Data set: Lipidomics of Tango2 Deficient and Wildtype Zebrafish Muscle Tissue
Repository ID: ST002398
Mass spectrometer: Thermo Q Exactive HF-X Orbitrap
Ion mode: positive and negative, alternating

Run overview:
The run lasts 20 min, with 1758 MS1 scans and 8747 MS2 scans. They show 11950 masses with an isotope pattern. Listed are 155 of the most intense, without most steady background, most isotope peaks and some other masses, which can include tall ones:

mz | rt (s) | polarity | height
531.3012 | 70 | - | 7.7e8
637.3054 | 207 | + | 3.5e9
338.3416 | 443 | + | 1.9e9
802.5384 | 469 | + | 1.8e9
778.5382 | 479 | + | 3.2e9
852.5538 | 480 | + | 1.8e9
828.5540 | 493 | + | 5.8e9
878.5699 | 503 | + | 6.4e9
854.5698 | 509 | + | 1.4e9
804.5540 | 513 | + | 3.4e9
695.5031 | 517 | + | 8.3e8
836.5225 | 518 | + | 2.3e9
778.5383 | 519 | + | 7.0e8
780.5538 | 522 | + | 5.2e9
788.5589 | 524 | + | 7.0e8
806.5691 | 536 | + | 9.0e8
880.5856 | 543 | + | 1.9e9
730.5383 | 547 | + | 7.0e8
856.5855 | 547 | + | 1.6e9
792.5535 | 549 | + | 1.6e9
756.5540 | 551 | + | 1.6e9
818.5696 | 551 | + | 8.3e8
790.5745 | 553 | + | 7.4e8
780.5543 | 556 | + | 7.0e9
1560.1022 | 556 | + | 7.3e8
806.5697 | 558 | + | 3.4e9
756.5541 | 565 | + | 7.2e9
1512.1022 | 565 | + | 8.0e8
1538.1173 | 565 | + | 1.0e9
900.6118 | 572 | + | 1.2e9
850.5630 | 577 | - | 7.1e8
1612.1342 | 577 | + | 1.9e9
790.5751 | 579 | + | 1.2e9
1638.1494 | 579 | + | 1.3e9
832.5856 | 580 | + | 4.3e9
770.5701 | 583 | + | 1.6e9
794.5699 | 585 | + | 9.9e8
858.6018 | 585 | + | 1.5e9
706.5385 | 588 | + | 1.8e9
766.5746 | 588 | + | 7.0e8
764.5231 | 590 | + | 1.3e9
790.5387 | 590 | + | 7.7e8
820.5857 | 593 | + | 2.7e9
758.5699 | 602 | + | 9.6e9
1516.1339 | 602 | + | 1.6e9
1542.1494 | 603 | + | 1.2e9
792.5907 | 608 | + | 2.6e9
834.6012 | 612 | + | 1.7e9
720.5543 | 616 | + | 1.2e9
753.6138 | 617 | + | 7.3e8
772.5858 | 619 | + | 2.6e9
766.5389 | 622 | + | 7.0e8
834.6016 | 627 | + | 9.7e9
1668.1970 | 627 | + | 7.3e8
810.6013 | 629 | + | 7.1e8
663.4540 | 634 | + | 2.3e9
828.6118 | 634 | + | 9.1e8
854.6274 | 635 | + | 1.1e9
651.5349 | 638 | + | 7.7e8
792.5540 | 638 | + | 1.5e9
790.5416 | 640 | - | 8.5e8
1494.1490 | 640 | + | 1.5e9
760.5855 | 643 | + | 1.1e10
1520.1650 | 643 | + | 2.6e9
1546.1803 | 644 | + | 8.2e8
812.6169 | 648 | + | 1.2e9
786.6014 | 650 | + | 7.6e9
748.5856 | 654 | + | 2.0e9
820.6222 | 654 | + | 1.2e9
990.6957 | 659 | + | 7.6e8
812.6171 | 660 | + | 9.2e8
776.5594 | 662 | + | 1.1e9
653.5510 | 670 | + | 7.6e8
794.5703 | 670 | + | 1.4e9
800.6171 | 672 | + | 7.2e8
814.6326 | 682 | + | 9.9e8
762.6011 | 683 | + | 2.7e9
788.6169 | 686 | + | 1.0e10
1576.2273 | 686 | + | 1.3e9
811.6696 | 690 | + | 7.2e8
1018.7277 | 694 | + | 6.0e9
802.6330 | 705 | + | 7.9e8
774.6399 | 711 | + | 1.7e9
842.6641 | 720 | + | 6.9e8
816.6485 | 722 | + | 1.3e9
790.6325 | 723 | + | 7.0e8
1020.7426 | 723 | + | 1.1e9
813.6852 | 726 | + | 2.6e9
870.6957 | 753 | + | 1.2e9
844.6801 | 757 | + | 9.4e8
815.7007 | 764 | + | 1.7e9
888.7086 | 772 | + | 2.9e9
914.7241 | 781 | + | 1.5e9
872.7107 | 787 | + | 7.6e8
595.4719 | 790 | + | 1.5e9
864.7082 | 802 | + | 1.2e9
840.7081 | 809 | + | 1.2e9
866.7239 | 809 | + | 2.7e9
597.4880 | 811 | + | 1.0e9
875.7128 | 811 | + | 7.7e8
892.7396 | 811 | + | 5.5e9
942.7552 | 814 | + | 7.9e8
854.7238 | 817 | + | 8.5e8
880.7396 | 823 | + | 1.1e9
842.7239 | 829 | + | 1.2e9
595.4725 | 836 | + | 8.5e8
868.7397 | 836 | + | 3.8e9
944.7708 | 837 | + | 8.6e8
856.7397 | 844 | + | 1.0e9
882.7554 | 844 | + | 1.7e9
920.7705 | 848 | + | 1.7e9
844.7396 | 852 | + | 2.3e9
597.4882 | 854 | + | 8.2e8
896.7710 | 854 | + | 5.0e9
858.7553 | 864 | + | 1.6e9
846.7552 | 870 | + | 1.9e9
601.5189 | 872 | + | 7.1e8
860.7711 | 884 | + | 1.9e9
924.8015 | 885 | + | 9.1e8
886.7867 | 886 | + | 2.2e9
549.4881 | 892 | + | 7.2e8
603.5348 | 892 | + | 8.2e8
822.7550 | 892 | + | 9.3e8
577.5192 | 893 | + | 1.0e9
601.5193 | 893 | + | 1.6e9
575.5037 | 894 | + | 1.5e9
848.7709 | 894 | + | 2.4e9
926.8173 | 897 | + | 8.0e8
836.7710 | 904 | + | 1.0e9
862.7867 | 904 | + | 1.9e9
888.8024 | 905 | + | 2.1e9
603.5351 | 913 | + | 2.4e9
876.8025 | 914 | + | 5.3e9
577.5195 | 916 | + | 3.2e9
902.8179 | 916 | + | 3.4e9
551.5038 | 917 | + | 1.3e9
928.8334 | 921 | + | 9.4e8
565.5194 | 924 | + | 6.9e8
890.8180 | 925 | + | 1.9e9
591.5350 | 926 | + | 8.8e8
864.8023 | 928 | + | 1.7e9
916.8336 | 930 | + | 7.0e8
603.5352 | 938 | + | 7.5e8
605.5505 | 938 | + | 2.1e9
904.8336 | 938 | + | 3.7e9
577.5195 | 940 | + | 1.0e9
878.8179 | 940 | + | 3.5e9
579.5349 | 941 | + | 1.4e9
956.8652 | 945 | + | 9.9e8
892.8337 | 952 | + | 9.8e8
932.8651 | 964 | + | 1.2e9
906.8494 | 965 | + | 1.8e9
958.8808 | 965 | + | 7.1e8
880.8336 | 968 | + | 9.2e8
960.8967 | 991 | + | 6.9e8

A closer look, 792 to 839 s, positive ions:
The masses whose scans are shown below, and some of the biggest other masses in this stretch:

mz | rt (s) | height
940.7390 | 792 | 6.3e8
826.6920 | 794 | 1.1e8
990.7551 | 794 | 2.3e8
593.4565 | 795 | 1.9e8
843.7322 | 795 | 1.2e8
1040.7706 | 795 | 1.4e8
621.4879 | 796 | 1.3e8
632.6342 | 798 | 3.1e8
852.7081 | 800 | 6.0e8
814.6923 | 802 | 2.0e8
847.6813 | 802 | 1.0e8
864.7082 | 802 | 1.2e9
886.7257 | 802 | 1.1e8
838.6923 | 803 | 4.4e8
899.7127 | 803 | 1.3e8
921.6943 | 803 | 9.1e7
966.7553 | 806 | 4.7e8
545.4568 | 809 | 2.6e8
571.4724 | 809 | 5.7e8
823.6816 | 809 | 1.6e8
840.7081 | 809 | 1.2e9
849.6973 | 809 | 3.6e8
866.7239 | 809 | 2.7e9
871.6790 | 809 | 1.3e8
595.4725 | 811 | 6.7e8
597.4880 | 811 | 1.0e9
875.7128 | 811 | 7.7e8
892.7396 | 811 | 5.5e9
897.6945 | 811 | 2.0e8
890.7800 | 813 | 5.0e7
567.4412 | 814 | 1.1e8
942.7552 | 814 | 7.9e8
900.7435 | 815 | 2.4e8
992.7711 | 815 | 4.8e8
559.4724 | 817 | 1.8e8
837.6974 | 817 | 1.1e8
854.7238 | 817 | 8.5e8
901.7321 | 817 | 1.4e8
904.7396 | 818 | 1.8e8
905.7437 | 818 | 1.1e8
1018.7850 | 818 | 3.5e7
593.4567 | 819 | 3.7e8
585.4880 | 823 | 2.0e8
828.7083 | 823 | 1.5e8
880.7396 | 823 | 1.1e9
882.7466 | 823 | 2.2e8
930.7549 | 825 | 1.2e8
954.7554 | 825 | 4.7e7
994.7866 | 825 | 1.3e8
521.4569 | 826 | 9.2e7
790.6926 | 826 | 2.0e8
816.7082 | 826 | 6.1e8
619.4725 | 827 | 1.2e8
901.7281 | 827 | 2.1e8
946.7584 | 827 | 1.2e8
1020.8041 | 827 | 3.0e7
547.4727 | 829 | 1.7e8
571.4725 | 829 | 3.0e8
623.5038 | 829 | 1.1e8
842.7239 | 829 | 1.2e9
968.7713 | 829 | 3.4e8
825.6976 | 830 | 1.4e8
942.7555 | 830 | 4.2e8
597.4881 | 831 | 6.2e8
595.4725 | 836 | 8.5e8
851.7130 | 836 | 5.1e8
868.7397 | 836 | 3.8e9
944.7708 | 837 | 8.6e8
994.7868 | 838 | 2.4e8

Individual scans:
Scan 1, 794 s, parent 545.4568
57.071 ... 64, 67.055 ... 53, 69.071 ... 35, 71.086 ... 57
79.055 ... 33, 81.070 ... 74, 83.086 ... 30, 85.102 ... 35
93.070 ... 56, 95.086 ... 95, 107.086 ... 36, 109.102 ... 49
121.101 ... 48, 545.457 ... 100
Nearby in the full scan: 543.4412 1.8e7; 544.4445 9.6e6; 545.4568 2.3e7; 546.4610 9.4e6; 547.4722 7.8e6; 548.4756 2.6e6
Tentative composition C35H61O4+.
Peaks: 545.457 precursor; 121.101 C9H13+; 109.102 C8H13+; 107.086 C8H11+; 95.086 C7H11+; 93.070 C7H9+; 85.102 C6H13+; 83.086 C6H11+; 81.070 C6H9+; 79.055 C6H7+; 71.086 C5H11+; 69.071 C5H9+; 67.055 C5H7+; 57.071 C4H9+

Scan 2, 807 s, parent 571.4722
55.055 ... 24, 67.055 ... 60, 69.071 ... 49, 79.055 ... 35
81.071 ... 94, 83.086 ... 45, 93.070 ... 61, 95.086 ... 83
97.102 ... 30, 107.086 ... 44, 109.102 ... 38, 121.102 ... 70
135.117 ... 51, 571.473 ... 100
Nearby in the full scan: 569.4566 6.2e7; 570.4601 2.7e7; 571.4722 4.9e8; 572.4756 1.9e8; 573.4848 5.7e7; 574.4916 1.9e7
The ion is C37H63O4+. Likely class: Glycerolipids.
Peaks: 571.473 precursor; 135.117 C10H15+; 121.102 C9H13+; 109.102 C8H13+; 107.086 C8H11+; 97.102 C7H13+; 95.086 C7H11+; 93.070 C7H9+; 83.086 C6H11+; 81.071 C6H9+; 79.055 C6H7+; 69.071 C5H9+; 67.055 C5H7+; 55.055 C4H7+

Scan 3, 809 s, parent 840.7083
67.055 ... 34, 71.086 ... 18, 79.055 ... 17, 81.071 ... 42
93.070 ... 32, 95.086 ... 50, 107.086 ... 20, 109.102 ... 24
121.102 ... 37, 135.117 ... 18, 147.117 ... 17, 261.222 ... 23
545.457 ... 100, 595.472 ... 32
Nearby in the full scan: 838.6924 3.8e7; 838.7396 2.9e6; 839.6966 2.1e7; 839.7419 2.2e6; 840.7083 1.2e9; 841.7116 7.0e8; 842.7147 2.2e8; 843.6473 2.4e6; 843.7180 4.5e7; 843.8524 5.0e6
[M+NH4]+ of TG 50:6, C53H90O6 (rule-based lipid annotation). Sum composition; the individual chains are not resolved.
Peaks: 261.222 C18H29O+; 147.117 C11H15+; 135.117 C10H15+; 121.102 C9H13+; 109.102 C8H13+; 107.086 C8H11+; 95.086 C7H11+; 93.070 C7H9+; 81.071 C6H9+; 79.055 C6H7+; 71.086 C5H11+; 67.055 C5H7+

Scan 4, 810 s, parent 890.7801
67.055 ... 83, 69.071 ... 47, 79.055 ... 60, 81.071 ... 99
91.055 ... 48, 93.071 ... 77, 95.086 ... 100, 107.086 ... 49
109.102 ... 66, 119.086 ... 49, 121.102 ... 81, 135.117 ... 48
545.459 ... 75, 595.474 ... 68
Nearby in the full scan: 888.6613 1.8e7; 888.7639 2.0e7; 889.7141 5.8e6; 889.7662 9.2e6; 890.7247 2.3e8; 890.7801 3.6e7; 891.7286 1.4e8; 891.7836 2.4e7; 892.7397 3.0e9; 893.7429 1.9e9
Ion C55H104NO7+, likely [M+NH4]+ of C55H100O7; structure open. Likely class: Glycerolipids. This scan alone may not settle the call. The spectrum may be mixed.
Peaks: 545.459 C35H61O4+; 135.117 C10H15+; 121.102 C9H13+; 119.086 C9H11+; 109.102 C8H13+; 107.086 C8H11+; 95.086 C7H11+; 93.071 C7H9+; 91.055 C7H7+; 81.071 C6H9+; 79.055 C6H7+; 69.071 C5H9+; 67.055 C5H7+

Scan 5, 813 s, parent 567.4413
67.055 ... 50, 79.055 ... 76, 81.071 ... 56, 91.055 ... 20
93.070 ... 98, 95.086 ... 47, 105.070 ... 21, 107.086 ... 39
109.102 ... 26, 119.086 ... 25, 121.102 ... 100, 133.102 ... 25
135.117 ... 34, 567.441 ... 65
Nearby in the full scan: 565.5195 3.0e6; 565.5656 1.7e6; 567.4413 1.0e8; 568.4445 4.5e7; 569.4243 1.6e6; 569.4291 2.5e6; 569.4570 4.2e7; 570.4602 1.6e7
The ion is C37H59O4+.
Peaks: 567.441 precursor; 135.117 C10H15+; 133.102 C10H13+; 121.102 C9H13+; 119.086 C9H11+; 109.102 C8H13+; 107.086 C8H11+; 105.070 C8H9+; 95.086 C7H11+; 93.070 C7H9+; 91.055 C7H7+; 81.071 C6H9+; 79.055 C6H7+; 67.055 C5H7+

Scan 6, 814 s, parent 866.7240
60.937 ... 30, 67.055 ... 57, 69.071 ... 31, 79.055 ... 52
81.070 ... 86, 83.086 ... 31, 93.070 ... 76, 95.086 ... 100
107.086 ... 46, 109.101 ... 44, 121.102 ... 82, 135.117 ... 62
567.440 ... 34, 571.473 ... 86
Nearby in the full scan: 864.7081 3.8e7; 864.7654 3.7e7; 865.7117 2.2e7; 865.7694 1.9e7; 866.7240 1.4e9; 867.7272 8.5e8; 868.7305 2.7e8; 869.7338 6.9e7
Ion C55H96NO6+, likely [M+NH4]+ of C55H92O6; structure open. Likely class: Glycerolipids.
Peaks: 571.473 C37H63O4+; 135.117 C10H15+; 121.102 C9H13+; 109.101 C8H13+; 107.086 C8H11+; 95.086 C7H11+; 93.070 C7H9+; 83.086 C6H11+; 81.070 C6H9+; 79.055 C6H7+; 69.071 C5H9+; 67.055 C5H7+

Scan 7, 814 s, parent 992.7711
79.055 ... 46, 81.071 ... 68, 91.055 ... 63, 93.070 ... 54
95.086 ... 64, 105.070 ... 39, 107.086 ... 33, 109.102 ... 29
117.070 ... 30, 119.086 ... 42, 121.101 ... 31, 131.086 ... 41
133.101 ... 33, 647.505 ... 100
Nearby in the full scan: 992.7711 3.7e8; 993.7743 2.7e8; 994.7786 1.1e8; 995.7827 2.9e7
Ion C65H102NO6+, likely [M+NH4]+ of C65H98O6; structure open. Likely class: Glycerolipids.
Peaks: 647.505 C43H67O4+; 133.101 C10H13+; 131.086 C10H11+; 121.101 C9H13+; 119.086 C9H11+; 117.070 C9H9+; 109.102 C8H13+; 107.086 C8H11+; 105.070 C8H9+; 95.086 C7H11+; 93.070 C7H9+; 91.055 C7H7+; 81.071 C6H9+; 79.055 C6H7+

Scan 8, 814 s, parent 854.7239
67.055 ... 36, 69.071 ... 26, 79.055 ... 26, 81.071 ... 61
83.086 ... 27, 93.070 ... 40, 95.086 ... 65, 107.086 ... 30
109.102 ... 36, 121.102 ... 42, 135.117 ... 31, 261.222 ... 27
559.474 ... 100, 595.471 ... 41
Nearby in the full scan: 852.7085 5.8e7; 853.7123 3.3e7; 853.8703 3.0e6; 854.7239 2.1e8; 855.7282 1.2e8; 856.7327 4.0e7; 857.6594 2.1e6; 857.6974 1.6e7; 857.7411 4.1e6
Level 3: TG 51:6 | C54H92O6 | [M+NH4]+. Only the total of carbons and double bonds is known.
Peaks: 559.474 C36H63O4+; 261.222 C18H29O+; 135.117 C10H15+; 121.102 C9H13+; 109.102 C8H13+; 107.086 C8H11+; 95.086 C7H11+; 93.070 C7H9+; 83.086 C6H11+; 81.071 C6H9+; 79.055 C6H7+; 69.071 C5H9+; 67.055 C5H7+

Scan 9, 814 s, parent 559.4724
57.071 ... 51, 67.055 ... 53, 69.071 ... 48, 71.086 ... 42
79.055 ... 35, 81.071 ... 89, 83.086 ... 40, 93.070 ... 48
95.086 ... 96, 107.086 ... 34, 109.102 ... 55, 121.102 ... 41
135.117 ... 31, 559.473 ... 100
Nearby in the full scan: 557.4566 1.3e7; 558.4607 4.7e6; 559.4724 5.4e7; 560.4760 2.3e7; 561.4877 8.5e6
Appears at about the same time as scan 8, whose fragments include this mass, so it may be a piece broken off in the ion source. Without that clue: Tentative composition C36H63O4+.
Peaks: 559.473 precursor; 135.117 C10H15+; 121.102 C9H13+; 109.102 C8H13+; 107.086 C8H11+; 95.086 C7H11+; 93.070 C7H9+; 83.086 C6H11+; 81.071 C6H9+; 79.055 C6H7+; 71.086 C5H11+; 69.071 C5H9+; 67.055 C5H7+; 57.071 C4H9+

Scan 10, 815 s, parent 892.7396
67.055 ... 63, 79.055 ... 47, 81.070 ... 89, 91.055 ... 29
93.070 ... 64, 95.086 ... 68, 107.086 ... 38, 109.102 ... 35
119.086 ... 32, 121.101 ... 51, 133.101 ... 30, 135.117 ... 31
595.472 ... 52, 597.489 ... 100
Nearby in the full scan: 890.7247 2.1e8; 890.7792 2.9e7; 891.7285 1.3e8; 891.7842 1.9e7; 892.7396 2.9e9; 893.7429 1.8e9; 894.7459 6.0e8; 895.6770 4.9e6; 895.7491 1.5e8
Lipid: TG 54:8 (C57H94O6, [M+NH4]+). Sum composition; the individual chains are not resolved.
Peaks: 597.489 C39H65O4+; 135.117 C10H15+; 133.101 C10H13+; 121.101 C9H13+; 119.086 C9H11+; 109.102 C8H13+; 107.086 C8H11+; 95.086 C7H11+; 93.070 C7H9+; 91.055 C7H7+; 81.070 C6H9+; 79.055 C6H7+; 67.055 C5H7+

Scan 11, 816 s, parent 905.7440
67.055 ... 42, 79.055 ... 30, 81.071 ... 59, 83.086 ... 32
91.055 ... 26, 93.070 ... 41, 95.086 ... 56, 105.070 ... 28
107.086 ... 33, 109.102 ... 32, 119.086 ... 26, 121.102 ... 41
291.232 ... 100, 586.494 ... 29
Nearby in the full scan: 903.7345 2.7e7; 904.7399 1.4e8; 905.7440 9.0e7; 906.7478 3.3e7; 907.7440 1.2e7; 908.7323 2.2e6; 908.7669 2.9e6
Tentative composition C58H98NO6+.

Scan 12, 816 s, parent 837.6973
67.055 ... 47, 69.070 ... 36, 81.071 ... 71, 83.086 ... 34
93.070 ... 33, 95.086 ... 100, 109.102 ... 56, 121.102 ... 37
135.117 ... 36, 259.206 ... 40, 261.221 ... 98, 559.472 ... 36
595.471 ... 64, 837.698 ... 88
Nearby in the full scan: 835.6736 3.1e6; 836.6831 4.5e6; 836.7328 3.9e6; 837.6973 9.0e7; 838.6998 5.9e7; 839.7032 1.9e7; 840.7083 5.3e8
Appears at about the same time as scan 8, and the two masses fit one molecule, C54H92O6, as [M+NH4]+ there and [M+H]+ here. That would make the ion C54H93O6+.
Peaks: 837.698 precursor; 261.221 C18H29O+; 259.206 C18H27O+; 135.117 C10H15+; 121.102 C9H13+; 109.102 C8H13+; 95.086 C7H11+; 93.070 C7H9+; 83.086 C6H11+; 81.071 C6H9+; 69.070 C5H9+; 67.055 C5H7+

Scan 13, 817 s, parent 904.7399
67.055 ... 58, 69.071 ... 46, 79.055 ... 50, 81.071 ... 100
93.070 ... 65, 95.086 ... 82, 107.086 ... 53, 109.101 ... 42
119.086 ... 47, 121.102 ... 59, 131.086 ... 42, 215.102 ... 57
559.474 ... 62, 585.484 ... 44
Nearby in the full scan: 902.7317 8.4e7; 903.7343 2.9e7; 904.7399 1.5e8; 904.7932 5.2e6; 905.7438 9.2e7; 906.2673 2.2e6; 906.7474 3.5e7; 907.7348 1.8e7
Lipid: TG 55:9 (C58H94O6, [M+NH4]+).
Peaks: 559.474 C36H63O4+; 131.086 C10H11+; 121.102 C9H13+; 119.086 C9H11+; 109.101 C8H13+; 107.086 C8H11+; 95.086 C7H11+; 93.070 C7H9+; 81.071 C6H9+; 79.055 C6H7+; 69.071 C5H9+; 67.055 C5H7+

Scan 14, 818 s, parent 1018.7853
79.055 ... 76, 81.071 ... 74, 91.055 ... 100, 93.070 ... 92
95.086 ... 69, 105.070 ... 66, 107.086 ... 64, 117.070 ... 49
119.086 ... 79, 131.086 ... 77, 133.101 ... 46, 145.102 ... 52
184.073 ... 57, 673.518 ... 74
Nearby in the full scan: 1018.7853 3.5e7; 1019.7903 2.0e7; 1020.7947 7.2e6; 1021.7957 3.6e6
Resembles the [M+NH4]+ spectrum of TG 62:15 (m/z 990.7545); the precursor differs by +C2H4. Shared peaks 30, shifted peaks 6. Likely C67H100O6, observed as [M+NH4]+. Reads as C2H4 more (chain two carbons longer, or two methyls). Treat the relationship as a lead only.
Peaks: 145.102 C11H13+; 133.101 C10H13+; 131.086 C10H11+; 119.086 C9H11+; 117.070 C9H9+; 107.086 C8H11+; 105.070 C8H9+; 95.086 C7H11+; 93.070 C7H9+; 91.055 C7H7+

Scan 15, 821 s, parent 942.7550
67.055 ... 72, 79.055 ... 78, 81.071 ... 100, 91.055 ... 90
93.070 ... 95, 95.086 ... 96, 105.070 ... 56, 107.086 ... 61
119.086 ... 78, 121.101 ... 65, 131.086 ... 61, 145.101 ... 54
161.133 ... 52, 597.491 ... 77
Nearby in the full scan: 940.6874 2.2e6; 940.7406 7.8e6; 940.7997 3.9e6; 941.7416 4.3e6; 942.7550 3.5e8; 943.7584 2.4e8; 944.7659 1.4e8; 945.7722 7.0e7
Ion C61H100NO6+, likely [M+NH4]+ of C61H96O6; structure open. Likely class: Glycerolipids.
Peaks: 597.491 C39H65O4+; 161.133 C12H17+; 145.101 C11H13+; 131.086 C10H11+; 121.101 C9H13+; 119.086 C9H11+; 107.086 C8H11+; 105.070 C8H9+; 95.086 C7H11+; 93.070 C7H9+; 91.055 C7H7+; 81.071 C6H9+; 79.055 C6H7+; 67.055 C5H7+

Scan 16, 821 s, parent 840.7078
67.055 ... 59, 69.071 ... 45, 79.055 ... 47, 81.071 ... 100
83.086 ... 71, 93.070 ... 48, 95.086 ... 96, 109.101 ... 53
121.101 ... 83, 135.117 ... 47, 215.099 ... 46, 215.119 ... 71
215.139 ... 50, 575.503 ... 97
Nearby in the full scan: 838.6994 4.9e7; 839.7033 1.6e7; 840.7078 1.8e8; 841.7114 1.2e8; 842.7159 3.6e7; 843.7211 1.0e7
Lipid: TG 50:6 (C53H90O6, [M+NH4]+). Sum composition; the individual chains are not resolved.
Peaks: 135.117 C10H15+; 121.101 C9H13+; 109.101 C8H13+; 95.086 C7H11+; 93.070 C7H9+; 83.086 C6H11+; 81.071 C6H9+; 79.055 C6H7+; 69.071 C5H9+; 67.055 C5H7+

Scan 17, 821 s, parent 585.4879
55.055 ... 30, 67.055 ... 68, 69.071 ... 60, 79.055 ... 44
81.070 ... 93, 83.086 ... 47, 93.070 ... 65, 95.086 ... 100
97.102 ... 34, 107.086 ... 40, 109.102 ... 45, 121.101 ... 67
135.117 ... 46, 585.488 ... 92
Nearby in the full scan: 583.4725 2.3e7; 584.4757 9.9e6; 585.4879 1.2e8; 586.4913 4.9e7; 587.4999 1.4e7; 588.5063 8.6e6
The ion is C38H65O4+. Likely class: Glycerolipids.
Peaks: 585.488 precursor; 135.117 C10H15+; 121.101 C9H13+; 109.102 C8H13+; 107.086 C8H11+; 97.102 C7H13+; 95.086 C7H11+; 93.070 C7H9+; 83.086 C6H11+; 81.070 C6H9+; 79.055 C6H7+; 69.071 C5H9+; 67.055 C5H7+; 55.055 C4H7+

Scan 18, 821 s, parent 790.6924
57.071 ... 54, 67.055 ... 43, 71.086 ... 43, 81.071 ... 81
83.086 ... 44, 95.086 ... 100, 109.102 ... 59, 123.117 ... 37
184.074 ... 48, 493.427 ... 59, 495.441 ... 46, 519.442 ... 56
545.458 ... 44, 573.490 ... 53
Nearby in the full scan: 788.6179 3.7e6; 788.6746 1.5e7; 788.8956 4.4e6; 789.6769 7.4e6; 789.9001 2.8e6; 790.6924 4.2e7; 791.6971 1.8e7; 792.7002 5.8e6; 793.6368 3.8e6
Lipid: TG 46:3 (C49H88O6, [M+NH4]+). Only the total of carbons and double bonds is known.
Peaks: 573.490 C37H65O4+; 545.458 C35H61O4+; 519.442 C33H59O4+; 493.427 C31H57O4+; 123.117 C9H15+; 109.102 C8H13+; 95.086 C7H11+; 83.086 C6H11+; 81.071 C6H9+; 71.086 C5H11+; 67.055 C5H7+; 57.071 C4H9+

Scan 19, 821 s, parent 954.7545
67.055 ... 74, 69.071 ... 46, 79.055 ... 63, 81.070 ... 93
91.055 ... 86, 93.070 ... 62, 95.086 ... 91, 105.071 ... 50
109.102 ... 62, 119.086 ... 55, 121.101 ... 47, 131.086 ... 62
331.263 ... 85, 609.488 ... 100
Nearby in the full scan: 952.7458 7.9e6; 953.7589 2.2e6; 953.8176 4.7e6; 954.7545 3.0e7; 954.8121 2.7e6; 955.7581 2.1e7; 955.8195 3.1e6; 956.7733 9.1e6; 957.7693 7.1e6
Ion C62H100NO6+, likely [M+NH4]+ of C62H96O6; structure open.
Peaks: 609.488 C40H65O4+; 131.086 C10H11+; 121.101 C9H13+; 119.086 C9H11+; 109.102 C8H13+; 105.071 C8H9+; 95.086 C7H11+; 93.070 C7H9+; 91.055 C7H7+; 81.070 C6H9+; 79.055 C6H7+; 69.071 C5H9+; 67.055 C5H7+

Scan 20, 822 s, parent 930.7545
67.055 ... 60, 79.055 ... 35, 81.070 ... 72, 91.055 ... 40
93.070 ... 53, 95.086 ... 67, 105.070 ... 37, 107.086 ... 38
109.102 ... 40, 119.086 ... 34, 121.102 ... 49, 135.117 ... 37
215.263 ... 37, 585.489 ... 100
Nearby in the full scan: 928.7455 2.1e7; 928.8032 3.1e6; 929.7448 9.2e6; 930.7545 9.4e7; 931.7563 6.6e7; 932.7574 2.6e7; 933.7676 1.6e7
Tentative composition C60H100NO6+.
Peaks: 585.489 C38H65O4+; 135.117 C10H15+; 121.102 C9H13+; 119.086 C9H11+; 109.102 C8H13+; 107.086 C8H11+; 105.070 C8H9+; 95.086 C7H11+; 93.070 C7H9+; 91.055 C7H7+; 81.070 C6H9+; 79.055 C6H7+; 67.055 C5H7+

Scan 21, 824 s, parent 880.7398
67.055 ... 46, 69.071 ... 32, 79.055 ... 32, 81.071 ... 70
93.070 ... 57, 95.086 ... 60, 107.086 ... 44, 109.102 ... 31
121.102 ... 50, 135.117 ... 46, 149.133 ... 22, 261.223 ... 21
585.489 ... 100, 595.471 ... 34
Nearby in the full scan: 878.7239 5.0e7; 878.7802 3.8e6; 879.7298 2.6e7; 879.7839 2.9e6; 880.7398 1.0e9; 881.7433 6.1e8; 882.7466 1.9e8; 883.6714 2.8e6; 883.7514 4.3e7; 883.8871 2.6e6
triacylglycerol; TG 53:7; C56H94O6; [M+NH4]+.
Peaks: 585.489 C38H65O4+; 261.223 C18H29O+; 149.133 C11H17+; 135.117 C10H15+; 121.102 C9H13+; 109.102 C8H13+; 107.086 C8H11+; 95.086 C7H11+; 93.070 C7H9+; 81.071 C6H9+; 79.055 C6H7+; 69.071 C5H9+; 67.055 C5H7+

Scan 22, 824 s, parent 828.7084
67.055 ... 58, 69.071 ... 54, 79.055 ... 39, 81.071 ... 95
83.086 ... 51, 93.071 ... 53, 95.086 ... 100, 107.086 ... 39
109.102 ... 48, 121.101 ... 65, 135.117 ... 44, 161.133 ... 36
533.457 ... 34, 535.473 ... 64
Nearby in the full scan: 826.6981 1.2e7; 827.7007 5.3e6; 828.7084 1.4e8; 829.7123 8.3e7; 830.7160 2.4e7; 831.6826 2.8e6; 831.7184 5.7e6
Lipid: TG 49:5 (C52H90O6, [M+NH4]+). Sum composition; the individual chains are not resolved.
Peaks: 535.473 C34H63O4+; 533.457 C34H61O4+; 161.133 C12H17+; 135.117 C10H15+; 121.101 C9H13+; 109.102 C8H13+; 107.086 C8H11+; 95.086 C7H11+; 93.071 C7H9+; 83.086 C6H11+; 81.071 C6H9+; 79.055 C6H7+; 69.071 C5H9+; 67.055 C5H7+

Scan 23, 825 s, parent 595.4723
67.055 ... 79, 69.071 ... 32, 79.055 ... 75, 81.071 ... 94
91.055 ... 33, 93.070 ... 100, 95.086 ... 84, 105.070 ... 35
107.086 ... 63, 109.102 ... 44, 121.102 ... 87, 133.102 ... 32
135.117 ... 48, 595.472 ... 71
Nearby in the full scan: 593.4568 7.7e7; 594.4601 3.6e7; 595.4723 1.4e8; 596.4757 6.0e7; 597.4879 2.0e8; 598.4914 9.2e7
The ion is C39H63O4+. Likely class: Glycerolipids.
Peaks: 595.472 precursor; 135.117 C10H15+; 133.102 C10H13+; 121.102 C9H13+; 109.102 C8H13+; 107.086 C8H11+; 105.070 C8H9+; 95.086 C7H11+; 93.070 C7H9+; 91.055 C7H7+; 81.071 C6H9+; 79.055 C6H7+; 69.071 C5H9+; 67.055 C5H7+

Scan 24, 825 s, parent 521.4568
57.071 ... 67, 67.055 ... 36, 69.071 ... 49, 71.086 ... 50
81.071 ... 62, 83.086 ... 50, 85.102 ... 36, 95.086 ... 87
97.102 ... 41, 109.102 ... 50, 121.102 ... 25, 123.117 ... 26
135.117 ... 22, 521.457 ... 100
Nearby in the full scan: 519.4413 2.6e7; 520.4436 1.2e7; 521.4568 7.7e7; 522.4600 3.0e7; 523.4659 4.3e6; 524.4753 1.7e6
The ion is C33H61O4+. Likely class: Glycerolipids.
Peaks: 521.457 precursor; 135.117 C10H15+; 123.117 C9H15+; 121.102 C9H13+; 109.102 C8H13+; 97.102 C7H13+; 95.086 C7H11+; 85.102 C6H13+; 83.086 C6H11+; 81.071 C6H9+; 71.086 C5H11+; 69.071 C5H9+; 67.055 C5H7+; 57.071 C4H9+

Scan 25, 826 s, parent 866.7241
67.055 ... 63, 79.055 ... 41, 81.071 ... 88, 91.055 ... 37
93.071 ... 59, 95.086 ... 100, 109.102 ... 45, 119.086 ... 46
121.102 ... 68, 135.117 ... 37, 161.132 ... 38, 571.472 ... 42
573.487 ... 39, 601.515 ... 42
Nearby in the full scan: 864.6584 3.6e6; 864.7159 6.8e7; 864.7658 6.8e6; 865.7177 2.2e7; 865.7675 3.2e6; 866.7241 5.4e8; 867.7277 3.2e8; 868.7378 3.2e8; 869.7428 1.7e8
Tentative composition C55H96NO6+.
Peaks: 135.117 C10H15+; 121.102 C9H13+; 119.086 C9H11+; 109.102 C8H13+; 95.086 C7H11+; 93.071 C7H9+; 91.055 C7H7+; 81.071 C6H9+; 79.055 C6H7+; 67.055 C5H7+

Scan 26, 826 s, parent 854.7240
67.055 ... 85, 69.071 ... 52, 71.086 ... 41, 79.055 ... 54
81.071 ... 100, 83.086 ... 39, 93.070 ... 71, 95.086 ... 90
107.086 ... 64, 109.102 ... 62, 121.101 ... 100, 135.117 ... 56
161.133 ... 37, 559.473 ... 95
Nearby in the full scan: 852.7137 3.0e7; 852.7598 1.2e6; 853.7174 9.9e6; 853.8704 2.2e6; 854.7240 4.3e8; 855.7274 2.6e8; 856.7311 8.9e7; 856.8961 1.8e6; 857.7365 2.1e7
The ion is C54H96NO6+. Likely class: Glycerolipids.
Peaks: 559.473 C36H63O4+; 161.133 C12H17+; 135.117 C10H15+; 121.101 C9H13+; 109.102 C8H13+; 107.086 C8H11+; 95.086 C7H11+; 93.070 C7H9+; 83.086 C6H11+; 81.071 C6H9+; 79.055 C6H7+; 71.086 C5H11+; 69.071 C5H9+; 67.055 C5H7+

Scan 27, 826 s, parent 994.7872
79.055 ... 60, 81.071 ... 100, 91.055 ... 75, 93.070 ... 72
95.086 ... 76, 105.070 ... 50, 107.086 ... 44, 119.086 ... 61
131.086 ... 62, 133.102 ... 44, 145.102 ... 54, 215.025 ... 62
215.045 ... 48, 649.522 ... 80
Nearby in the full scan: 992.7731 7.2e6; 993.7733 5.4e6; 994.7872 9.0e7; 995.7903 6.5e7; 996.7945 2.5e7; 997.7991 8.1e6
triacylglycerol; TG 62:13; C65H100O6; [M+NH4]+. Only the total of carbons and double bonds is known.
Peaks: 649.522 C43H69O4+; 145.102 C11H13+; 133.102 C10H13+; 131.086 C10H11+; 119.086 C9H11+; 107.086 C8H11+; 105.070 C8H9+; 95.086 C7H11+; 93.070 C7H9+; 91.055 C7H7+; 81.071 C6H9+; 79.055 C6H7+

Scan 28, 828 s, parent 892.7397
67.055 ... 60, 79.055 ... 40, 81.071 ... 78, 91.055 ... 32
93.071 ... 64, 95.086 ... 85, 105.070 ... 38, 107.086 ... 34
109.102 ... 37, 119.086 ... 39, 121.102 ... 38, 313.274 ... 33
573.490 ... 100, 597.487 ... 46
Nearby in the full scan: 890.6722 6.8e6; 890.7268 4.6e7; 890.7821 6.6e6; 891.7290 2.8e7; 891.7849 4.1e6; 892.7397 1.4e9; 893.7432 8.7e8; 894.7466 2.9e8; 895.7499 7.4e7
Ion C57H98NO6+, likely [M+NH4]+ of C57H94O6; structure open. Likely class: Glycerolipids.
Peaks: 573.490 C37H65O4+; 121.102 C9H13+; 119.086 C9H11+; 109.102 C8H13+; 107.086 C8H11+; 105.070 C8H9+; 95.086 C7H11+; 93.071 C7H9+; 91.055 C7H7+; 81.071 C6H9+; 79.055 C6H7+; 67.055 C5H7+

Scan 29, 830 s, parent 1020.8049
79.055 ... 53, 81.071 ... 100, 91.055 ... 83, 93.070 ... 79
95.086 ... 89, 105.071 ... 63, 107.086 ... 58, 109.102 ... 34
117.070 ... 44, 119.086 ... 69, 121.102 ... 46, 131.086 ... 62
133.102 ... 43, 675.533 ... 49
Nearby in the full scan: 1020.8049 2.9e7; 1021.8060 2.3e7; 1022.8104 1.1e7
Ion C67H106NO6+, likely [M+NH4]+ of C67H102O6; structure open. Likely class: Glycerolipids.
Peaks: 133.102 C10H13+; 131.086 C10H11+; 121.102 C9H13+; 119.086 C9H11+; 117.070 C9H9+; 109.102 C8H13+; 107.086 C8H11+; 105.071 C8H9+; 95.086 C7H11+; 93.070 C7H9+; 91.055 C7H7+; 81.071 C6H9+; 79.055 C6H7+

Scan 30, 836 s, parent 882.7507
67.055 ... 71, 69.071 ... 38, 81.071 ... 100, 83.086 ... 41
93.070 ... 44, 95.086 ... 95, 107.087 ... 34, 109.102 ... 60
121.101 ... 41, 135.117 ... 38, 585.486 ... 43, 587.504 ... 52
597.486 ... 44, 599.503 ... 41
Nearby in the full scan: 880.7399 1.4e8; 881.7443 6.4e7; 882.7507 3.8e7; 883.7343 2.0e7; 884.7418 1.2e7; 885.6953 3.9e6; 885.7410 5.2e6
Ion C56H100NO6+, likely [M+NH4]+ of C56H96O6; structure open. Likely class: Glycerolipids.
Peaks: 135.117 C10H15+; 121.101 C9H13+; 109.102 C8H13+; 107.087 C8H11+; 95.086 C7H11+; 93.070 C7H9+; 83.086 C6H11+; 81.071 C6H9+; 69.071 C5H9+; 67.055 C5H7+

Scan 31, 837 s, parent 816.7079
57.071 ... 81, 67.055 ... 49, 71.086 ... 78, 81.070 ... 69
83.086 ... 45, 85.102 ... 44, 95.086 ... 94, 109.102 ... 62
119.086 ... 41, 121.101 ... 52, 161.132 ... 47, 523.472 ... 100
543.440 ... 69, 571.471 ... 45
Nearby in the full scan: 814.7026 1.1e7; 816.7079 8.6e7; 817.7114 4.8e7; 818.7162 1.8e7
Lipid: TG 48:4 (C51H90O6, [M+NH4]+).
Peaks: 161.132 C12H17+; 121.101 C9H13+; 119.086 C9H11+; 109.102 C8H13+; 95.086 C7H11+; 85.102 C6H13+; 83.086 C6H11+; 81.070 C6H9+; 71.086 C5H11+; 67.055 C5H7+; 57.071 C4H9+

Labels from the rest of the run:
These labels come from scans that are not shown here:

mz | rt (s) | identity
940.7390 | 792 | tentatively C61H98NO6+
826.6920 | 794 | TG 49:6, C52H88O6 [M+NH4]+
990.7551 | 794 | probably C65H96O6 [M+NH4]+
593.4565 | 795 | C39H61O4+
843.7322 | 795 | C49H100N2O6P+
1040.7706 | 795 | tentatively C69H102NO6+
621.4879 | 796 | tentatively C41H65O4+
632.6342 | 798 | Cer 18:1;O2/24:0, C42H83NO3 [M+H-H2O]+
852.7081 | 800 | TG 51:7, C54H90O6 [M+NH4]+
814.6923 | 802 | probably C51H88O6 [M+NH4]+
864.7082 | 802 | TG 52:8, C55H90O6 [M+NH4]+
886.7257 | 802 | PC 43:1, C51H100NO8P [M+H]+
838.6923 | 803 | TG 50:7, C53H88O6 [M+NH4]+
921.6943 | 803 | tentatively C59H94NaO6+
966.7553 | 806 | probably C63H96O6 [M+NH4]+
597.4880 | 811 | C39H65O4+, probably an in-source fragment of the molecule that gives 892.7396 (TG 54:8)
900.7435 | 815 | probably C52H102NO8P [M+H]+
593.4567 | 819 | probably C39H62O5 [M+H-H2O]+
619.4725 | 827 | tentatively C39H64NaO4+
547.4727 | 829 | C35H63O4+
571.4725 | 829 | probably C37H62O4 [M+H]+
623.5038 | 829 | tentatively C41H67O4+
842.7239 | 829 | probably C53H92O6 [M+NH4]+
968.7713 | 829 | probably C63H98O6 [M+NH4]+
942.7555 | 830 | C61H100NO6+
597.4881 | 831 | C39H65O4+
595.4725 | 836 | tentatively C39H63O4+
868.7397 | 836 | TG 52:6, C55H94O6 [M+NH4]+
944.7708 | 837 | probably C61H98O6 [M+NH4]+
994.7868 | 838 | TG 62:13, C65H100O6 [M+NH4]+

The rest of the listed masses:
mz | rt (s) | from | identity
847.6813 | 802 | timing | probably [M+H]+ of the molecule that gives 864.7082 (TG 52:8)
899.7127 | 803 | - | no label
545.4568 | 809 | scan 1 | tentatively C35H61O4+
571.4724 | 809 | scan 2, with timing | C37H63O4+, probably an in-source fragment of the molecule that gives 866.7239 (C55H92O6)
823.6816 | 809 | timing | probably [M+H]+ of the molecule that gives 840.7081 (TG 50:6)
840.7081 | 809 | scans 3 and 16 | TG 50:6, C53H90O6 [M+NH4]+
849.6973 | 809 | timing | probably [M+H]+ of the molecule that gives 866.7239 (C55H92O6)
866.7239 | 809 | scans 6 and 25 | probably C55H92O6 [M+NH4]+
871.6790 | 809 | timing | probably [M+Na]+ of the molecule that gives 866.7239 (C55H92O6)
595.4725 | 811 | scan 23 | C39H63O4+
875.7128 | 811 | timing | probably [M+H]+ of the molecule that gives 892.7396 (TG 54:8)
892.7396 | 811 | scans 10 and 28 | TG 54:8, C57H94O6 [M+NH4]+
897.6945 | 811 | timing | probably [M+Na]+ of the molecule that gives 892.7396 (TG 54:8)
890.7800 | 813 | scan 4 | probably C55H100O7 [M+NH4]+ (the spectrum may be mixed)
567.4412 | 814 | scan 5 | C37H59O4+
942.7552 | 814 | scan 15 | probably C61H96O6 [M+NH4]+
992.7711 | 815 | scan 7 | probably C65H98O6 [M+NH4]+
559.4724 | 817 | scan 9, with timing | C36H63O4+, probably an in-source fragment of the molecule that gives 854.7238 (TG 51:6)
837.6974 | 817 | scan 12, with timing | probably [M+H]+ of the molecule that gives 854.7238 (TG 51:6)
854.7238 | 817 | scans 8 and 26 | TG 51:6, C54H92O6 [M+NH4]+
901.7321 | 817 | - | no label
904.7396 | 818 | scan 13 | TG 55:9, C58H94O6 [M+NH4]+
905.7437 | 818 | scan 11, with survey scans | probably an isotope peak of 904.7396
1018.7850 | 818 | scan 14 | probably C67H100O6 [M+NH4]+
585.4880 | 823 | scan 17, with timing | C38H65O4+, probably an in-source fragment of the molecule that gives 880.7396 (TG 53:7)
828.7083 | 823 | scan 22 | TG 49:5, C52H90O6 [M+NH4]+
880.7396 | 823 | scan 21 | TG 53:7, C56H94O6 [M+NH4]+
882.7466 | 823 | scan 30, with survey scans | probably an isotope peak of 880.7396, and not the ion that its scan alone suggests
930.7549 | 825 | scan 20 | tentatively C60H100NO6+
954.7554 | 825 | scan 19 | probably C62H96O6 [M+NH4]+
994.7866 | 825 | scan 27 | TG 62:13, C65H100O6 [M+NH4]+
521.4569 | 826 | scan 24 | C33H61O4+
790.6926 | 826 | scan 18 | TG 46:3, C49H88O6 [M+NH4]+
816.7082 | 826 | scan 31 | TG 48:4, C51H90O6 [M+NH4]+
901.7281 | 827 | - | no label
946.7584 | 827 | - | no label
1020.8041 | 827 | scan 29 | probably C67H102O6 [M+NH4]+
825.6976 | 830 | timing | probably [M+H]+ of the molecule that gives 842.7239 (C53H92O6)
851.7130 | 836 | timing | probably [M+H]+ of the molecule that gives 868.7397 (TG 52:6)

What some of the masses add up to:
- At 802 s, 2 masses probably come from one molecule, TG 52:8 (C55H90O6): 864.7082 [M+NH4]+ and 847.6813 [M+H]+.
- At 809 s, 2 masses probably come from one molecule, TG 50:6 (C53H90O6): 840.7081 [M+NH4]+ and 823.6816 [M+H]+.
- At 809 s, 4 masses probably come from one molecule, C55H92O6: 866.7239 [M+NH4]+, 849.6973 [M+H]+, 871.6790 [M+Na]+ and 571.4724 fragment.
- At 811 s, 4 masses probably come from one molecule, TG 54:8 (C57H94O6): 892.7396 [M+NH4]+, 875.7128 [M+H]+, 897.6945 [M+Na]+ and 597.4880 fragment.
- At 817 s, 3 masses probably come from one molecule, TG 51:6 (C54H92O6): 854.7238 [M+NH4]+, 837.6974 [M+H]+ and 559.4724 fragment.
- At 823 s, 2 masses probably come from one molecule, TG 53:7 (C56H94O6): 880.7396 [M+NH4]+ and 585.4880 fragment.
- At 829 s, 2 masses probably come from one molecule, C53H92O6: 842.7239 [M+NH4]+ and 825.6976 [M+H]+.
- At 836 s, 2 masses probably come from one molecule, TG 52:6 (C55H94O6): 868.7397 [M+NH4]+ and 851.7130 [M+H]+.